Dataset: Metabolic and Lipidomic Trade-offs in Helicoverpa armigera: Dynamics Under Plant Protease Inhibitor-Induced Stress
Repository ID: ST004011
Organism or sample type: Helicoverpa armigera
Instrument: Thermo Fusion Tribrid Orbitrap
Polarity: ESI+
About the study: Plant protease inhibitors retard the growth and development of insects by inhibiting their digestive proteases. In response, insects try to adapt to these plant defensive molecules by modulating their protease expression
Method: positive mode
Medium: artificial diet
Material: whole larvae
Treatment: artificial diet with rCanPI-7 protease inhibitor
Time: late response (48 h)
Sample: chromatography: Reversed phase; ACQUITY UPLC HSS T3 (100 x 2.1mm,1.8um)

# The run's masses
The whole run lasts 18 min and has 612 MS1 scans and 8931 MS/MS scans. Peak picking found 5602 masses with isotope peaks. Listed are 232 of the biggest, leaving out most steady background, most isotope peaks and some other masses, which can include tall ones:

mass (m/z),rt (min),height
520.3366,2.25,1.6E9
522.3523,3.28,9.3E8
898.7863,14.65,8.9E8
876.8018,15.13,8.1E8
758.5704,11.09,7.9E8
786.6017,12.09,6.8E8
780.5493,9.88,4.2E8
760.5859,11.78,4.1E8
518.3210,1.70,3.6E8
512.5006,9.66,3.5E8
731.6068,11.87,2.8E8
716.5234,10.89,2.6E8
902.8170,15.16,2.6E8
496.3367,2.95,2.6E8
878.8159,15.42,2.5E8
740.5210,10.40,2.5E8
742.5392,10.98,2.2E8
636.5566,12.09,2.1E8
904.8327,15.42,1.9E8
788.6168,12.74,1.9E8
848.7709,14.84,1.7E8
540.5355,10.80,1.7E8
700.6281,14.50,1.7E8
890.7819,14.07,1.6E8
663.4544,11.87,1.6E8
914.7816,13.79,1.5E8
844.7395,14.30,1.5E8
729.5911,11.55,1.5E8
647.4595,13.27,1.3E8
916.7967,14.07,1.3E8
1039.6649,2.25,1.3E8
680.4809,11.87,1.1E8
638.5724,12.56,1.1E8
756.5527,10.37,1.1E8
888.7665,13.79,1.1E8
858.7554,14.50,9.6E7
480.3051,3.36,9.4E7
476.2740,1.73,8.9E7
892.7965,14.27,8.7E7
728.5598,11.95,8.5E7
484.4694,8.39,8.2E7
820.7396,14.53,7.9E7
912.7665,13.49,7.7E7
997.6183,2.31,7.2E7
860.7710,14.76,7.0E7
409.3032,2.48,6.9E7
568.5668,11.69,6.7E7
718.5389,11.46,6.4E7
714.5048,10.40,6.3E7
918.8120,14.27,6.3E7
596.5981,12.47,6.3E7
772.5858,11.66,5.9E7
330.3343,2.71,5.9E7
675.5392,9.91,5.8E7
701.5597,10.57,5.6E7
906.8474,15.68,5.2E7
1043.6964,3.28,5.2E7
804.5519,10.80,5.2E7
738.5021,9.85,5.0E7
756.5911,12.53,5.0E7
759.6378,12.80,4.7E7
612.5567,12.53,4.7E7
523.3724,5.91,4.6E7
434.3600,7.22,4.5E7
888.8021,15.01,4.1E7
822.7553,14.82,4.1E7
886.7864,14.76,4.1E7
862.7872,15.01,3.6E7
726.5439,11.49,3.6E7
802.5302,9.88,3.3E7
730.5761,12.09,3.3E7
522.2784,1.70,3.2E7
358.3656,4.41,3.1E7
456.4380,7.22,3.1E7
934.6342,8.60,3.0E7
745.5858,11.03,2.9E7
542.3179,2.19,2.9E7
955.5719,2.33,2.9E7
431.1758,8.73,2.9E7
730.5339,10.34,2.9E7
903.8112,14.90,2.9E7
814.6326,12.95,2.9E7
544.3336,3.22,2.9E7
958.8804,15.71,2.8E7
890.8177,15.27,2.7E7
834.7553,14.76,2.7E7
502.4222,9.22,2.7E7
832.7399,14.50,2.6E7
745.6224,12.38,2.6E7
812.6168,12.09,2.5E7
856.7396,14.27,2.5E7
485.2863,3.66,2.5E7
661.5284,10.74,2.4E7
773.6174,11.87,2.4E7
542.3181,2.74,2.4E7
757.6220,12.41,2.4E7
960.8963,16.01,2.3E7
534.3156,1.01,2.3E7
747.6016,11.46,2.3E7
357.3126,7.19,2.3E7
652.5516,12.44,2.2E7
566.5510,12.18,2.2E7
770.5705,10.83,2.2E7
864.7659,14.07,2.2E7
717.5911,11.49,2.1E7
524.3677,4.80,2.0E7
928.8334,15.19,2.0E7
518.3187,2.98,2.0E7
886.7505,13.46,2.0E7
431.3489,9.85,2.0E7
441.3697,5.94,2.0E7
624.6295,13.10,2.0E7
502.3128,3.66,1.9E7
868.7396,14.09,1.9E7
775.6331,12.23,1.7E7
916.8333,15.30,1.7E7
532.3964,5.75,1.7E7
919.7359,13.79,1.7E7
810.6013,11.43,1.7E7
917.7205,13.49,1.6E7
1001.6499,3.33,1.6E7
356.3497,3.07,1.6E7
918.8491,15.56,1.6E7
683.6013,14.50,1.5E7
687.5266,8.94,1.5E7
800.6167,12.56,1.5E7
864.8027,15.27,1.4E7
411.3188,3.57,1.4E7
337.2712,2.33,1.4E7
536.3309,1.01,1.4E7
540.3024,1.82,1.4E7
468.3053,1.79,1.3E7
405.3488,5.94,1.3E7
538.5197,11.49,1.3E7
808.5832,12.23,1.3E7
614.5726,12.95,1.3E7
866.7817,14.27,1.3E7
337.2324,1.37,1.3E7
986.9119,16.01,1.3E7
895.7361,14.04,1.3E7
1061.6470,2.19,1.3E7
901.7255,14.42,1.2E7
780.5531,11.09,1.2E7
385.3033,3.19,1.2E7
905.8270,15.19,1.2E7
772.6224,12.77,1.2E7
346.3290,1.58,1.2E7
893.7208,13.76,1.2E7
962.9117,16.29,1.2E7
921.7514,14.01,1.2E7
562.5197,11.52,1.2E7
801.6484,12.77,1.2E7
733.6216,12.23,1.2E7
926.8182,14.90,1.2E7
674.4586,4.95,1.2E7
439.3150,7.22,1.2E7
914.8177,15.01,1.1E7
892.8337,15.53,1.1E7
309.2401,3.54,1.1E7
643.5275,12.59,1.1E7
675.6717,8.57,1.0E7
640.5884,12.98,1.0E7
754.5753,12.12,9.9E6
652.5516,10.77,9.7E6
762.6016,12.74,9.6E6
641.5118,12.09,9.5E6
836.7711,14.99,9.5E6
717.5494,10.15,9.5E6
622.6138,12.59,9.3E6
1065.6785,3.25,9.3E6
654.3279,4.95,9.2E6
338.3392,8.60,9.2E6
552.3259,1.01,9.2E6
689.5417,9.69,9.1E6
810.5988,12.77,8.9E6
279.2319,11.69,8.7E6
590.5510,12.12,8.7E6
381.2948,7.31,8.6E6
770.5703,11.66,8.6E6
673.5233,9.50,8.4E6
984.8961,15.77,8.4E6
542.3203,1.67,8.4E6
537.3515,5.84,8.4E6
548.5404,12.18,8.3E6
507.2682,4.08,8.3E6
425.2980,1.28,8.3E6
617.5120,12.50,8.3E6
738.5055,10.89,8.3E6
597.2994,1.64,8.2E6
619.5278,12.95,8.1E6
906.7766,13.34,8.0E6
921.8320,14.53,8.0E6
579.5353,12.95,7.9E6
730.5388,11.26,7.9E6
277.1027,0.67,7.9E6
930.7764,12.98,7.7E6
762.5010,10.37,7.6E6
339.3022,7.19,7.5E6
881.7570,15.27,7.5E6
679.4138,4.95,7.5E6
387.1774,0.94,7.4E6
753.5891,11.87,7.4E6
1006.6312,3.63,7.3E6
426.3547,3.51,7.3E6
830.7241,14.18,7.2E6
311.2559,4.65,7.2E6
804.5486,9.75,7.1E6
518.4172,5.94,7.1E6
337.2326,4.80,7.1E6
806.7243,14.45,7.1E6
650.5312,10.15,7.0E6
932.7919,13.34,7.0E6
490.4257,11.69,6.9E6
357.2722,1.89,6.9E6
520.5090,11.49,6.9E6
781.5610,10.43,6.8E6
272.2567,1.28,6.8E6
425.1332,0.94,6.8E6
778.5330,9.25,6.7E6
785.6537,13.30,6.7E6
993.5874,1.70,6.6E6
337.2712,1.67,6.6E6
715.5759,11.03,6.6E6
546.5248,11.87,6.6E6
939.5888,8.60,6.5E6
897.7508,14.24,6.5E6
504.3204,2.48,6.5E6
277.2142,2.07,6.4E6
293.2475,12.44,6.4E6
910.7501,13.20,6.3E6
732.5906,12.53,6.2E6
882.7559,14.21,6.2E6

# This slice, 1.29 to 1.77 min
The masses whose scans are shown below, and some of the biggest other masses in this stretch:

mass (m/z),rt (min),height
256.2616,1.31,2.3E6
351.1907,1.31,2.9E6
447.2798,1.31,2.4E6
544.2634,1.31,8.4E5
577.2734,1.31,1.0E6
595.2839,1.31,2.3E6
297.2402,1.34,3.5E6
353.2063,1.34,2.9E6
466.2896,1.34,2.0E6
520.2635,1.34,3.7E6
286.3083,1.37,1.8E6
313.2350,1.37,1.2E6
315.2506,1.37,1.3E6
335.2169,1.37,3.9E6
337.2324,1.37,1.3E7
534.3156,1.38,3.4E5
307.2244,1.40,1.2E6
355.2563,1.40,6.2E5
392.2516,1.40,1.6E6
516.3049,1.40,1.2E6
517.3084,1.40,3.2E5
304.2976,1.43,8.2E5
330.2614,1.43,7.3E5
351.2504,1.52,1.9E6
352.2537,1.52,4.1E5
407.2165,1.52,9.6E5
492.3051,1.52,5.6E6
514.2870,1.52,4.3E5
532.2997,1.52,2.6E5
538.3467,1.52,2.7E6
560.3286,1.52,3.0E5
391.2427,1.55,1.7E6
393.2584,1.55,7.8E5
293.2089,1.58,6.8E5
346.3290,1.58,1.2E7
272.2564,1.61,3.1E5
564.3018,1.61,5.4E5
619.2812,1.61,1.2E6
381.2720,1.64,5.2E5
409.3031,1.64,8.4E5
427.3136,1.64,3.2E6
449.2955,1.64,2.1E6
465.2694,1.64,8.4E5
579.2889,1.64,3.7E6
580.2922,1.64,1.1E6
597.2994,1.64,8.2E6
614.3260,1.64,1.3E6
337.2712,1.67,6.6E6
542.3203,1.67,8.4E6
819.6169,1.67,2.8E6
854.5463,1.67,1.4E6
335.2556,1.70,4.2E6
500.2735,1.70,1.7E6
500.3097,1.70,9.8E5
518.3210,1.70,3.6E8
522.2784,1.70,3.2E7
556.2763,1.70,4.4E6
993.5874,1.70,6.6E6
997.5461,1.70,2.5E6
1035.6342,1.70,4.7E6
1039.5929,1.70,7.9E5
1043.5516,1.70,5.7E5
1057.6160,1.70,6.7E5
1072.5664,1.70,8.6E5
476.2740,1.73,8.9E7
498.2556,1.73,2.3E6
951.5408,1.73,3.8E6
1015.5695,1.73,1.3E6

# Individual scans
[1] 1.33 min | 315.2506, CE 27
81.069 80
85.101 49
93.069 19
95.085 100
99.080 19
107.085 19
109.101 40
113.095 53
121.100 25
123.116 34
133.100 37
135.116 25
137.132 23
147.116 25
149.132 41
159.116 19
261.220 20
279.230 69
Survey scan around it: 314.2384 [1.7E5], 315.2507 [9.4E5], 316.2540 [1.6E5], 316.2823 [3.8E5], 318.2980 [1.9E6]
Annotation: Likely formula C18H34O4 ([M+H]+, ion C18H35O4+).
Possible structures for C18H34O4 [M+H]+ (probability): 18-hydroxy-(9,10)-epoxy-octadecanoate, O=C(O)CCCCCCCC1OC1CCCCCCCCO, p=0.10 | not listed, p=0.90
Peak formulas, by exact mass: m/z 81.069 C6H9+ | m/z 85.101 C6H13+ | m/z 93.069 C7H9+ | m/z 95.085 C7H11+ | m/z 99.080 C6H11O+ | m/z 107.085 C8H11+ | m/z 109.101 C8H13+ | m/z 113.095 C7H13O+ | m/z 121.100 C9H13+ | m/z 123.116 C9H15+ | m/z 133.100 C10H13+ | m/z 135.116 C10H15+ | m/z 137.132 C10H17+ | m/z 147.116 C11H15+ | m/z 149.132 C11H17+ | m/z 159.116 C12H15+ | m/z 261.220 C18H29O+ | m/z 279.230 C18H31O2+

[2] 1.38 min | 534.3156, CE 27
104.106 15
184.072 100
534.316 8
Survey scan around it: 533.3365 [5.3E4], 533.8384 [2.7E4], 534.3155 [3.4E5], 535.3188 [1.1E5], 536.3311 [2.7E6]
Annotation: Likely the lipid PC 18:2 (C26H48NO8P, [M+H]+).
Peak formulas, by exact mass: m/z 104.106 C5H14NO+ | m/z 184.072 C5H15NO4P+ | m/z 534.316 C26H49NO8P+ (precursor)

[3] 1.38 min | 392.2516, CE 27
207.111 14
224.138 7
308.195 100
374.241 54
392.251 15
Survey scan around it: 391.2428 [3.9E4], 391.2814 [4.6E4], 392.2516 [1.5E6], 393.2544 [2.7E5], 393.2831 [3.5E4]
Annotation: Likely formula C21H33N3O4 ([M+H]+, ion C21H34N3O4+).
Possible structures for C21H33N3O4 [M+H]+ (probability): CC(C)(C)C(=O)Nc1cc(NC(=O)C(C)(C)C)c(O)c(NC(=O)C(C)(C)C)c1 (in silico), p=0.04 | CC(C)CC(=O)Nc1cc(NC(=O)CC(C)C)c(O)c(NC(=O)CC(C)C)c1 (in silico), p=0.04 | CCCCC(=O)Nc1cc(NC(=O)CCCC)c(O)c(NC(=O)CCCC)c1 (in silico), p=0.03 | not listed, p=0.89
Peak formulas, by exact mass: m/z 207.111 C11H15N2O2+ | m/z 224.138 C11H18N3O2+ | m/z 308.195 C16H26N3O3+ | m/z 374.241 C21H32N3O3+ | m/z 392.251 C21H34N3O4+ (precursor)

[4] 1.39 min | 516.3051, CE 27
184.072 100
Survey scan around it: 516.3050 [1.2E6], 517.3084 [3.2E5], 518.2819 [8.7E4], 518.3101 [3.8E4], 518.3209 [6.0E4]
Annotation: Lipid LPC 18:4 (C26H46NO7P, [M+H]+); chains and positions are not fixed.
Peak formulas, by exact mass: m/z 184.072 C5H15NO4P+

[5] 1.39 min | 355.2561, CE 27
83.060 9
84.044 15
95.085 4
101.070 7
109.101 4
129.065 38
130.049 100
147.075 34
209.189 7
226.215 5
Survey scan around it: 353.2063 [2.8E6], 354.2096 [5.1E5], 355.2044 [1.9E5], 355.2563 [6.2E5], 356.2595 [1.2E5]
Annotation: The ion is C19H35N2O4+.
Peak formulas, by exact mass: m/z 83.060 C4H7N2+ | m/z 84.044 C4H6NO+ | m/z 95.085 C7H11+ | m/z 101.070 C4H9N2O+ | m/z 109.101 C8H13+ | m/z 129.065 C5H9N2O2+ | m/z 130.049 C5H8NO3+ | m/z 147.075 C5H11N2O3+ | m/z 209.189 C14H25O+ | m/z 226.215 C14H28NO+

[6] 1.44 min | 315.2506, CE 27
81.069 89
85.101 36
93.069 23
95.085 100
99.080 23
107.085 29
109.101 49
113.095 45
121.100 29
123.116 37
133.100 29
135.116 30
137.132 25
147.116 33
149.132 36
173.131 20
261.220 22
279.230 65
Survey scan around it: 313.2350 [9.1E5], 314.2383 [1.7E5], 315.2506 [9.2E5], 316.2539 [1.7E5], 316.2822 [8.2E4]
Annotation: Likely formula C18H34O4 ([M+H]+, ion C18H35O4+).
Possible structures for C18H34O4 [M+H]+ (probability): 18-hydroxy-(9,10)-epoxy-octadecanoate, O=C(O)CCCCCCCC1OC1CCCCCCCCO, p=0.10 | not listed, p=0.90
Peak formulas, by exact mass: m/z 81.069 C6H9+ | m/z 85.101 C6H13+ | m/z 93.069 C7H9+ | m/z 95.085 C7H11+ | m/z 99.080 C6H11O+ | m/z 107.085 C8H11+ | m/z 109.101 C8H13+ | m/z 113.095 C7H13O+ | m/z 121.100 C9H13+ | m/z 123.116 C9H15+ | m/z 133.100 C10H13+ | m/z 135.116 C10H15+ | m/z 137.132 C10H17+ | m/z 147.116 C11H15+ | m/z 149.132 C11H17+ | m/z 173.131 C13H17+ | m/z 261.220 C18H29O+ | m/z 279.230 C18H31O2+

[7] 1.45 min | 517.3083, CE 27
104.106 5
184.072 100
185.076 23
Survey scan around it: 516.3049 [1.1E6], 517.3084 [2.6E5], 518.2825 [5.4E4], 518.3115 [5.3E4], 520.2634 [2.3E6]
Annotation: Likely the lipid LPC 18:4 (C26H46NO7P, [M+H]+). What was isolated is the M+1 isotope of that ion.

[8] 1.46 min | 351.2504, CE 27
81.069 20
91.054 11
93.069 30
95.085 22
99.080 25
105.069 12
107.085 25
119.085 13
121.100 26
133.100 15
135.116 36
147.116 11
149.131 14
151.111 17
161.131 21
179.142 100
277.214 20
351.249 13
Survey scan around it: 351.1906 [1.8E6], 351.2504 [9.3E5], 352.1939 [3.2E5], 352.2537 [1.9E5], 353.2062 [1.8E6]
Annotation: The ion is C21H35O4+.
Peak formulas, by exact mass: m/z 81.069 C6H9+ | m/z 91.054 C7H7+ | m/z 93.069 C7H9+ | m/z 95.085 C7H11+ | m/z 99.080 C6H11O+ | m/z 105.069 C8H9+ | m/z 107.085 C8H11+ | m/z 119.085 C9H11+ | m/z 121.100 C9H13+ | m/z 133.100 C10H13+ | m/z 135.116 C10H15+ | m/z 147.116 C11H15+ | m/z 149.131 C11H17+ | m/z 151.111 C10H15O+ | m/z 161.131 C12H17+ | m/z 179.142 C12H19O+ | m/z 277.214 C18H29O2+ | m/z 351.249 C21H35O4+ (precursor)

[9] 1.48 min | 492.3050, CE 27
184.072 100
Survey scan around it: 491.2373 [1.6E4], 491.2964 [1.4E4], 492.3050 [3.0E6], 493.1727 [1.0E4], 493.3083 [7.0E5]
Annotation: Likely the lipid LPC 16:2 (C24H46NO7P, [M+H]+). Another ion of the same compound would help confirm this.
Peak formulas, by exact mass: m/z 184.072 C5H15NO4P+

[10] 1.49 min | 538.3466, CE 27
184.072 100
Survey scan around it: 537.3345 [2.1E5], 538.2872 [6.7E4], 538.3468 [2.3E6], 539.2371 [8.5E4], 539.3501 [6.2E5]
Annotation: Likely formula C26H52NO8P ([M+H]+, ion C26H53NO8P+).
Peak formulas, by exact mass: m/z 184.072 C5H15NO4P+

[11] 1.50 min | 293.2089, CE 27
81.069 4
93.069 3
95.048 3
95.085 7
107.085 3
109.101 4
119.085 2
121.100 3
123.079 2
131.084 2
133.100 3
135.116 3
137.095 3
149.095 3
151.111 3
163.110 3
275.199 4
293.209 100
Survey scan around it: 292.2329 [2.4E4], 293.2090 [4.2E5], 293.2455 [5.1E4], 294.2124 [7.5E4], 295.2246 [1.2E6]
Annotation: The ion is C18H29O3+.
Peak formulas, by exact mass: m/z 81.069 C6H9+ | m/z 93.069 C7H9+ | m/z 95.048 C6H7O+ | m/z 95.085 C7H11+ | m/z 107.085 C8H11+ | m/z 109.101 C8H13+ | m/z 119.085 C9H11+ | m/z 121.100 C9H13+ | m/z 123.079 C8H11O+ | m/z 131.084 C10H11+ | m/z 133.100 C10H13+ | m/z 135.116 C10H15+ | m/z 137.095 C9H13O+ | m/z 149.095 C10H13O+ | m/z 151.111 C10H15O+ | m/z 163.110 C11H15O+ | m/z 275.199 C18H27O2+ | m/z 293.209 C18H29O3+ (precursor)

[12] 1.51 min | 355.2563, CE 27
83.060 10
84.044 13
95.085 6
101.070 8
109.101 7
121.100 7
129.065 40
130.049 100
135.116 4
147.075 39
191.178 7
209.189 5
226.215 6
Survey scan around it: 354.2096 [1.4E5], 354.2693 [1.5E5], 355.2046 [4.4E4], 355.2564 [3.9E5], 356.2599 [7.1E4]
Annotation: The ion is C19H35N2O4+.
Peak formulas, by exact mass: m/z 83.060 C4H7N2+ | m/z 84.044 C4H6NO+ | m/z 95.085 C7H11+ | m/z 101.070 C4H9N2O+ | m/z 109.101 C8H13+ | m/z 121.100 C9H13+ | m/z 129.065 C5H9N2O2+ | m/z 130.049 C5H8NO3+ | m/z 135.116 C10H15+ | m/z 147.075 C5H11N2O3+ | m/z 191.178 C14H23+ | m/z 209.189 C14H25O+ | m/z 226.215 C14H28NO+

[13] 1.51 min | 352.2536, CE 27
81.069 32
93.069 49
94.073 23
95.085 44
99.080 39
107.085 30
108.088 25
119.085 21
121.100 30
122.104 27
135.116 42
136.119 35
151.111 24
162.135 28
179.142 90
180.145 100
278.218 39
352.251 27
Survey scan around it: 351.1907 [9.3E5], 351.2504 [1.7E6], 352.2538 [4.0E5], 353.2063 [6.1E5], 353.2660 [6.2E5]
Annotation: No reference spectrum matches. No confident formula.

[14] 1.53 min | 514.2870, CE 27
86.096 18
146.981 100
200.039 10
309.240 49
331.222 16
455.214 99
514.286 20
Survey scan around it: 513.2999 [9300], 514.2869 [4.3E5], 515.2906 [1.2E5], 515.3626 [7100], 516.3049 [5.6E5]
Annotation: Elutes with scan 9, and the two masses fit one molecule, C24H46NO7P, as [M+H]+ there and [M+Na]+ here. Lipid LPC 16:2 (C24H46NO7P, [M+Na]+); chains and positions are not fixed.
Peak formulas, by exact mass: m/z 86.096 C5H12N+ | m/z 146.981 C2H5NaO4P+ | m/z 455.214 C21H37NaO7P+ | m/z 514.286 C24H46NNaO7P+ (precursor)

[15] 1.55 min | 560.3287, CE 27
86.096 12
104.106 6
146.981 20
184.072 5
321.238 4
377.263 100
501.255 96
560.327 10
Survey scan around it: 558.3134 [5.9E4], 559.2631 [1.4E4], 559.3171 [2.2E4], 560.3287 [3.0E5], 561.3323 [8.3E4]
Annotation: Appears at about the same time as scan 10, and together they fit one molecule, C26H52NO8P, as [M+H]+ there and [M+Na]+ here. The ion is then C26H52NNaO8P+.
Peak formulas, by exact mass: m/z 86.096 C5H12N+ | m/z 104.106 C5H14NO+ | m/z 146.981 C2H5NaO4P+ | m/z 501.255 C23H43NaO8P+ | m/z 560.327 C26H52NNaO8P+ (precursor)

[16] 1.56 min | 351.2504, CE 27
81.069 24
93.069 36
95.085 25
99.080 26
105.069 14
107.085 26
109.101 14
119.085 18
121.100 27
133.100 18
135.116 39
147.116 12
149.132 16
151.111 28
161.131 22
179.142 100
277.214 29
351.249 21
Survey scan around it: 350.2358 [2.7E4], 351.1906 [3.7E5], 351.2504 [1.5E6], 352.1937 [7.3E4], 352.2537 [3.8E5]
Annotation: The ion is C21H35O4+.
Peak formulas, by exact mass: m/z 81.069 C6H9+ | m/z 93.069 C7H9+ | m/z 95.085 C7H11+ | m/z 99.080 C6H11O+ | m/z 105.069 C8H9+ | m/z 107.085 C8H11+ | m/z 109.101 C8H13+ | m/z 119.085 C9H11+ | m/z 121.100 C9H13+ | m/z 133.100 C10H13+ | m/z 135.116 C10H15+ | m/z 147.116 C11H15+ | m/z 149.132 C11H17+ | m/z 151.111 C10H15O+ | m/z 161.131 C12H17+ | m/z 179.142 C12H19O+ | m/z 277.214 C18H29O2+ | m/z 351.249 C21H35O4+ (precursor)

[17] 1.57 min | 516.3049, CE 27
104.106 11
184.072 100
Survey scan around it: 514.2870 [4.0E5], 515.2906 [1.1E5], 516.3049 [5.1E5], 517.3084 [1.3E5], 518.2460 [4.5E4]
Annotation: Lipid LPC 18:4 (C26H46NO7P, [M+H]+); chains and positions are not fixed.
Peak formulas, by exact mass: m/z 104.106 C5H14NO+ | m/z 184.072 C5H15NO4P+

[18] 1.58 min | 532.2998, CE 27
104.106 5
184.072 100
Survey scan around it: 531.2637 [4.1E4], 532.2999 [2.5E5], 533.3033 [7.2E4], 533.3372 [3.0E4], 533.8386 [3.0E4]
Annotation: Best ion formula, uncertain: C24H48NNaO8P+. Another ion of the same compound would help confirm this.
Peak formulas, by exact mass: m/z 104.106 C5H14NO+

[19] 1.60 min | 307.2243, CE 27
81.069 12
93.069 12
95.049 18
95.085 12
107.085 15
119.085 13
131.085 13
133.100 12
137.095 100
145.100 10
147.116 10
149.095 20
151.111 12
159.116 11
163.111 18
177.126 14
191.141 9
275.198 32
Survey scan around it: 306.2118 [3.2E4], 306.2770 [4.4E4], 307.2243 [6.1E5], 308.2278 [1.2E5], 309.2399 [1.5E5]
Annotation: The ion is C19H31O3+.
Peak formulas, by exact mass: m/z 81.069 C6H9+ | m/z 93.069 C7H9+ | m/z 95.049 C6H7O+ | m/z 95.085 C7H11+ | m/z 107.085 C8H11+ | m/z 119.085 C9H11+ | m/z 131.085 C10H11+ | m/z 133.100 C10H13+ | m/z 137.095 C9H13O+ | m/z 145.100 C11H13+ | m/z 147.116 C11H15+ | m/z 149.095 C10H13O+ | m/z 151.111 C10H15O+ | m/z 159.116 C12H15+ | m/z 163.111 C11H15O+ | m/z 177.126 C12H17O+ | m/z 191.141 C13H19O+ | m/z 275.198 C18H27O2+

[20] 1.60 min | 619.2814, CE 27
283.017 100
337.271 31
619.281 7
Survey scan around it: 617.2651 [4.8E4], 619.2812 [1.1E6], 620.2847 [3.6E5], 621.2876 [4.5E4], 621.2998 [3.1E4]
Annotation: Lipid LPI 18:2 (C27H49O12P, [M+Na]+); chains and positions are not fixed.
Peak formulas, by exact mass: m/z 283.017 C6H13NaO9P+ | m/z 619.281 C27H49NaO12P+ (precursor)

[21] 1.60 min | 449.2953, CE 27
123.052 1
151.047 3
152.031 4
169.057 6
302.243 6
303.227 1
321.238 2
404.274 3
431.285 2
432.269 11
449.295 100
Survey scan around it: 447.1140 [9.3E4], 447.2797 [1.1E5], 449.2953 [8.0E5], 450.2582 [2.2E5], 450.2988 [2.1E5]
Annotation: Likely formula C23H42N2O5 ([M+Na]+, ion C23H42N2NaO5+). Likely class: Carboxylic acids and derivatives.
Possible structures for C23H42N2O5 [M+Na]+ (probability): CCCCCCCCCC(=O)CCCCCCCC(=O)NC(CCC(N)=O)C(=O)O (in silico), p=0.04 | CCCCCCCC(=O)CCCCCCCCCC(=O)NC(CCC(N)=O)C(=O)O (in silico), p=0.03 | CCCCCCCCC(=O)CCCCCCCCC(=O)NC(CCC(N)=O)C(=O)O (in silico), p=0.03 | not listed, p=0.90
Peak formulas, by exact mass: m/z 123.052 C4H8N2NaO+ | m/z 151.047 C5H8N2NaO2+ | m/z 152.031 C5H7NNaO3+ | m/z 169.057 C5H10N2NaO3+ | m/z 404.274 C22H39NNaO4+ | m/z 431.285 C23H40N2NaO4+ | m/z 432.269 C23H39NNaO5+ | m/z 449.295 C23H42N2NaO5+ (precursor)

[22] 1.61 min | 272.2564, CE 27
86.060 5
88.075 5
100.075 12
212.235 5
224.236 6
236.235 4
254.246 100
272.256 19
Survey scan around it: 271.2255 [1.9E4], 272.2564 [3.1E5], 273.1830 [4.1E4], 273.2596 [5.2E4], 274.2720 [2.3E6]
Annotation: Likely formula C16H33NO2 ([M+H]+, ion C16H34NO2+).
Peak formulas, by exact mass: m/z 86.060 C4H8NO+ | m/z 88.075 C4H10NO+ | m/z 100.075 C5H10NO+ | m/z 212.235 C14H30N+ | m/z 224.236 C15H30N+ | m/z 236.235 C16H30N+ | m/z 254.246 C16H32NO+ | m/z 272.256 C16H34NO2+ (precursor)

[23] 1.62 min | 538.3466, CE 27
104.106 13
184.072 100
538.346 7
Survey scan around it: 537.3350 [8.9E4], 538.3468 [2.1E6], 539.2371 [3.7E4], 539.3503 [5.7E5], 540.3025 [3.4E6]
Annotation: Likely formula C26H52NO8P ([M+H]+, ion C26H53NO8P+). Likely class: Glycerophospholipids.
Peak formulas, by exact mass: m/z 104.106 C5H14NO+ | m/z 184.072 C5H15NO4P+ | m/z 538.346 C26H53NO8P+ (precursor)

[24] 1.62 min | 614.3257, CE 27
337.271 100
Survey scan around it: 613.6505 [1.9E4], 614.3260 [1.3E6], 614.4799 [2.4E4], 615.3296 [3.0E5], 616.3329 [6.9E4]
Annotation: Comes out with scan 20, and the two masses fit one molecule, C27H49O12P, as [M+Na]+ there and [M+NH4]+ here. Tentatively the lipid LPI 18:2 (C27H49O12P, [M+NH4]+). Another ion of the same compound would help confirm this.
Peak formulas, by exact mass: m/z 337.271 C21H37O3+

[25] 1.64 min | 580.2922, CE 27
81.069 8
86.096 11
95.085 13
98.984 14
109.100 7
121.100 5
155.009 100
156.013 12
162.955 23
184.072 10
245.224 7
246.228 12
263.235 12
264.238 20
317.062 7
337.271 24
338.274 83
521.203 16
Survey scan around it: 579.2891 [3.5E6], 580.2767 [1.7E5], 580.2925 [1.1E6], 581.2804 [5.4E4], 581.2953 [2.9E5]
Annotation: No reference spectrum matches. Tentative formulas, best first: C28H47NNaO8S+ 0.10. By mass alone: 86.096 C5H12N+, 81.069 C6H9+.

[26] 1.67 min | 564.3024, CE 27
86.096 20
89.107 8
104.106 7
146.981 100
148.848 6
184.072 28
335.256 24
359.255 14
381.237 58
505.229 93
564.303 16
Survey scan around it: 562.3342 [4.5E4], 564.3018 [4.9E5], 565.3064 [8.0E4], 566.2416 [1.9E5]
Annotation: Likely the lipid LPC 20:5 (C28H48NO7P, [M+Na]+).
Peak formulas, by exact mass: m/z 86.096 C5H12N+ | m/z 104.106 C5H14NO+ | m/z 146.981 C2H5NaO4P+ | m/z 505.229 C25H39NaO7P+ | m/z 564.303 C28H48NNaO7P+ (precursor)

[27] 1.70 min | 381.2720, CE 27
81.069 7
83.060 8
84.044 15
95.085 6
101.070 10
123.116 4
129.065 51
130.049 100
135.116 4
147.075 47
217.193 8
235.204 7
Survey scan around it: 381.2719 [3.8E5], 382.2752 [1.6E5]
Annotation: The ion is C21H37N2O4+.
Peak formulas, by exact mass: m/z 81.069 C6H9+ | m/z 83.060 C4H7N2+ | m/z 84.044 C4H6NO+ | m/z 95.085 C7H11+ | m/z 101.070 C4H9N2O+ | m/z 123.116 C9H15+ | m/z 129.065 C5H9N2O2+ | m/z 130.049 C5H8NO3+ | m/z 135.116 C10H15+ | m/z 147.075 C5H11N2O3+ | m/z 217.193 C16H25+ | m/z 235.204 C16H27O+

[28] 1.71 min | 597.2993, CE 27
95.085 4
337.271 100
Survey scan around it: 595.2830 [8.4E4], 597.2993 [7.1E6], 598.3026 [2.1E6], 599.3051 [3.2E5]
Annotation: Comes out with scan 20, and the two masses fit one molecule, C27H49O12P, as [M+Na]+ there and [M+H]+ here. Likely the lipid LPI 18:2 (C27H49O12P, [M+H]+).
Peak formulas, by exact mass: m/z 95.085 C7H11+ | m/z 337.271 C21H37O3+

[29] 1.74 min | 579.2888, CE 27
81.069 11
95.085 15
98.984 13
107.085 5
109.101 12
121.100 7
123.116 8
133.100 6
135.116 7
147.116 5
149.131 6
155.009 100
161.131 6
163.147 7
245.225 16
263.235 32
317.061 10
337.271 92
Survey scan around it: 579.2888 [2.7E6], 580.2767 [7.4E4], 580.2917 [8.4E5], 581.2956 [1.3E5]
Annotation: Tentatively the lipid LPI 18:2 (C27H49O12P, [M+H-H2O]+). Another ion of the same compound would help confirm this.
Peak formulas, by exact mass: m/z 81.069 C6H9+ | m/z 95.085 C7H11+ | m/z 98.984 H4O4P+ | m/z 107.085 C8H11+ | m/z 109.101 C8H13+ | m/z 121.100 C9H13+ | m/z 123.116 C9H15+ | m/z 133.100 C10H13+ | m/z 135.116 C10H15+ | m/z 147.116 C11H15+ | m/z 149.131 C11H17+ | m/z 155.009 C3H8O5P+ | m/z 161.131 C12H17+ | m/z 163.147 C12H19+ | m/z 245.225 C18H29+ | m/z 263.235 C18H31O+ | m/z 337.271 C21H37O3+

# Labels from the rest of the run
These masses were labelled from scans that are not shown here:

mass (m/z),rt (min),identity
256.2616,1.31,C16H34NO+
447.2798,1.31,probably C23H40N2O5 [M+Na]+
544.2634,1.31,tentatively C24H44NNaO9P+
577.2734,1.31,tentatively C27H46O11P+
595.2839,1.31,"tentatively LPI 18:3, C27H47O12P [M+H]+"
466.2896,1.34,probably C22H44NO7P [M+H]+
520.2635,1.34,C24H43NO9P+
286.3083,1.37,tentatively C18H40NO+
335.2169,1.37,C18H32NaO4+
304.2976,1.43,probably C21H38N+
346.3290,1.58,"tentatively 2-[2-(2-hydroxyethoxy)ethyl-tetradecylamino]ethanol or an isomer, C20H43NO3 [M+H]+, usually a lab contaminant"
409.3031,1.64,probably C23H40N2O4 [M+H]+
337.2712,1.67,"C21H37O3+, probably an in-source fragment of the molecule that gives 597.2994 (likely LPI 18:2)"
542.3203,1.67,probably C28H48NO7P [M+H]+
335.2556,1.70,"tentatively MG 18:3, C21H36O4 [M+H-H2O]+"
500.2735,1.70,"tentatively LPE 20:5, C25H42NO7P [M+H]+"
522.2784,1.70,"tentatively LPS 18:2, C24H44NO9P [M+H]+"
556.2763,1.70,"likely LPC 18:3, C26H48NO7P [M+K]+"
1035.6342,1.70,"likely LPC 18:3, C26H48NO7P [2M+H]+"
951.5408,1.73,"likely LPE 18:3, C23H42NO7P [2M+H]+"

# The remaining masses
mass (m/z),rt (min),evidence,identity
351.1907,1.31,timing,probably [M+K]+ of the molecule that gives 335.2169 (C18H32O4)
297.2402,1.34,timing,probably [M+H-H2O]+ of the molecule that gives 315.2506 (C18H34O4)
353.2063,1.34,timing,probably [M+K]+ of the molecule that gives 315.2506 (C18H34O4)
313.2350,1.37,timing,probably [M+H]+ of the molecule that gives 335.2169 (C18H32O4)
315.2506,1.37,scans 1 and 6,probably C18H34O4 [M+H]+
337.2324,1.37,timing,probably [M+Na]+ of the molecule that gives 315.2506 (C18H34O4)
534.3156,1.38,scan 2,"likely PC 18:2, C26H48NO8P [M+H]+"
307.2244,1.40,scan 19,C19H31O3+
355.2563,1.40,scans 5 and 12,C19H35N2O4+
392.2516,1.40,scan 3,probably C21H33N3O4 [M+H]+
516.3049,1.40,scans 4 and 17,"LPC 18:4, C26H46NO7P [M+H]+"
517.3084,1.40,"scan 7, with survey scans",probably an isotope peak of 516.3049
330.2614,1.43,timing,probably [M+NH4]+ of the molecule that gives 335.2169 (C18H32O4)
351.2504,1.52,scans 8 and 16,C21H35O4+
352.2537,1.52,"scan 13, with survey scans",probably an isotope peak of 351.2504
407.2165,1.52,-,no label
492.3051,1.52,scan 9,"likely LPC 16:2, C24H46NO7P [M+H]+"
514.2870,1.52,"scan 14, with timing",probably [M+Na]+ of the molecule that gives 492.3051 (likely LPC 16:2)
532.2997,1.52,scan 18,tentatively C24H48NNaO8P+
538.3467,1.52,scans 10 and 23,probably C26H52NO8P [M+H]+
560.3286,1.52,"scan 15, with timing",probably [M+Na]+ of the molecule that gives 538.3467 (C26H52NO8P)
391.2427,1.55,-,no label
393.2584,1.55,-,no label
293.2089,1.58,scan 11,C18H29O3+
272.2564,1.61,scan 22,probably C16H33NO2 [M+H]+
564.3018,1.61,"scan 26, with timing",probably [M+Na]+ of the molecule that gives 542.3203 (C28H48NO7P)
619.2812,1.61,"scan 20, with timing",probably [M+Na]+ of the molecule that gives 597.2994 (likely LPI 18:2)
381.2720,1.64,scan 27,C21H37N2O4+
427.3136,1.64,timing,probably [M+H]+ of the molecule that gives 449.2955 (C23H42N2O5)
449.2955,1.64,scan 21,probably C23H42N2O5 [M+Na]+
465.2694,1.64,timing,probably [M+K]+ of the molecule that gives 449.2955 (C23H42N2O5)
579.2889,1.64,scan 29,"tentatively LPI 18:2, C27H49O12P [M+H-H2O]+"
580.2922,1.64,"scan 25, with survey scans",probably an isotope peak of 579.2889
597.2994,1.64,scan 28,"likely LPI 18:2, C27H49O12P [M+H]+"
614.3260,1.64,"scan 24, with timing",probably [M+NH4]+ of the molecule that gives 597.2994 (likely LPI 18:2)
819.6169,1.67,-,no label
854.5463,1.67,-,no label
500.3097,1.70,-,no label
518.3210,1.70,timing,probably [M+H]+ of the molecule that gives 556.2763 (likely LPC 18:3)
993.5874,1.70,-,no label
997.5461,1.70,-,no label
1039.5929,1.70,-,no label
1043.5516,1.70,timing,probably [2M+H]+ of the molecule that gives 522.2784 (tentatively LPS 18:2)
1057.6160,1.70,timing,probably [2M+Na]+ of the molecule that gives 556.2763 (likely LPC 18:3)
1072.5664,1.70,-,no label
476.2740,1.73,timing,probably [M+H]+ of the molecule that gives 951.5408 (likely LPE 18:3)
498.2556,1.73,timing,probably [M+Na]+ of the molecule that gives 951.5408 (likely LPE 18:3)
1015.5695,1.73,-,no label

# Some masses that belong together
- At 1.37 min, 4 masses probably come from one molecule, C18H34O4: 315.2506 [M+H]+, 337.2324 [M+Na]+, 353.2063 [M+K]+ and 297.2402 [M+H-H2O]+.
- At 1.37 min, 4 masses probably come from one molecule, C18H32O4: 335.2169 [M+Na]+, 313.2350 [M+H]+, 330.2614 [M+NH4]+ and 351.1907 [M+K]+.
- At 1.52 min, 2 masses probably come from one molecule, likely LPC 16:2 (C24H46NO7P): 492.3051 [M+H]+ and 514.2870 [M+Na]+.
- At 1.52 min, 2 masses probably come from one molecule, C26H52NO8P: 538.3467 [M+H]+ and 560.3286 [M+Na]+.
- At 1.64 min, 4 masses probably come from one molecule, likely LPI 18:2 (C27H49O12P): 597.2994 [M+H]+, 619.2812 [M+Na]+, 614.3260 [M+NH4]+ and 337.2712 fragment.
- At 1.64 min, 3 masses probably come from one molecule, C23H42N2O5: 449.2955 [M+Na]+, 427.3136 [M+H]+ and 465.2694 [M+K]+.
- At 1.67 min, 2 masses probably come from one molecule, C28H48NO7P: 542.3203 [M+H]+ and 564.3018 [M+Na]+.
- At 1.70 min, 3 masses probably come from one molecule, likely LPC 18:3 (C26H48NO7P): 556.2763 [M+K]+, 518.3210 [M+H]+ and 1057.6160 [2M+Na]+.
- At 1.70 min, 2 masses probably come from one molecule, tentatively LPS 18:2 (C24H44NO9P): 522.2784 [M+H]+ and 1043.5516 [2M+H]+.
- At 1.73 min, 3 masses probably come from one molecule, likely LPE 18:3 (C23H42NO7P): 951.5408 [2M+H]+, 476.2740 [M+H]+ and 498.2556 [M+Na]+.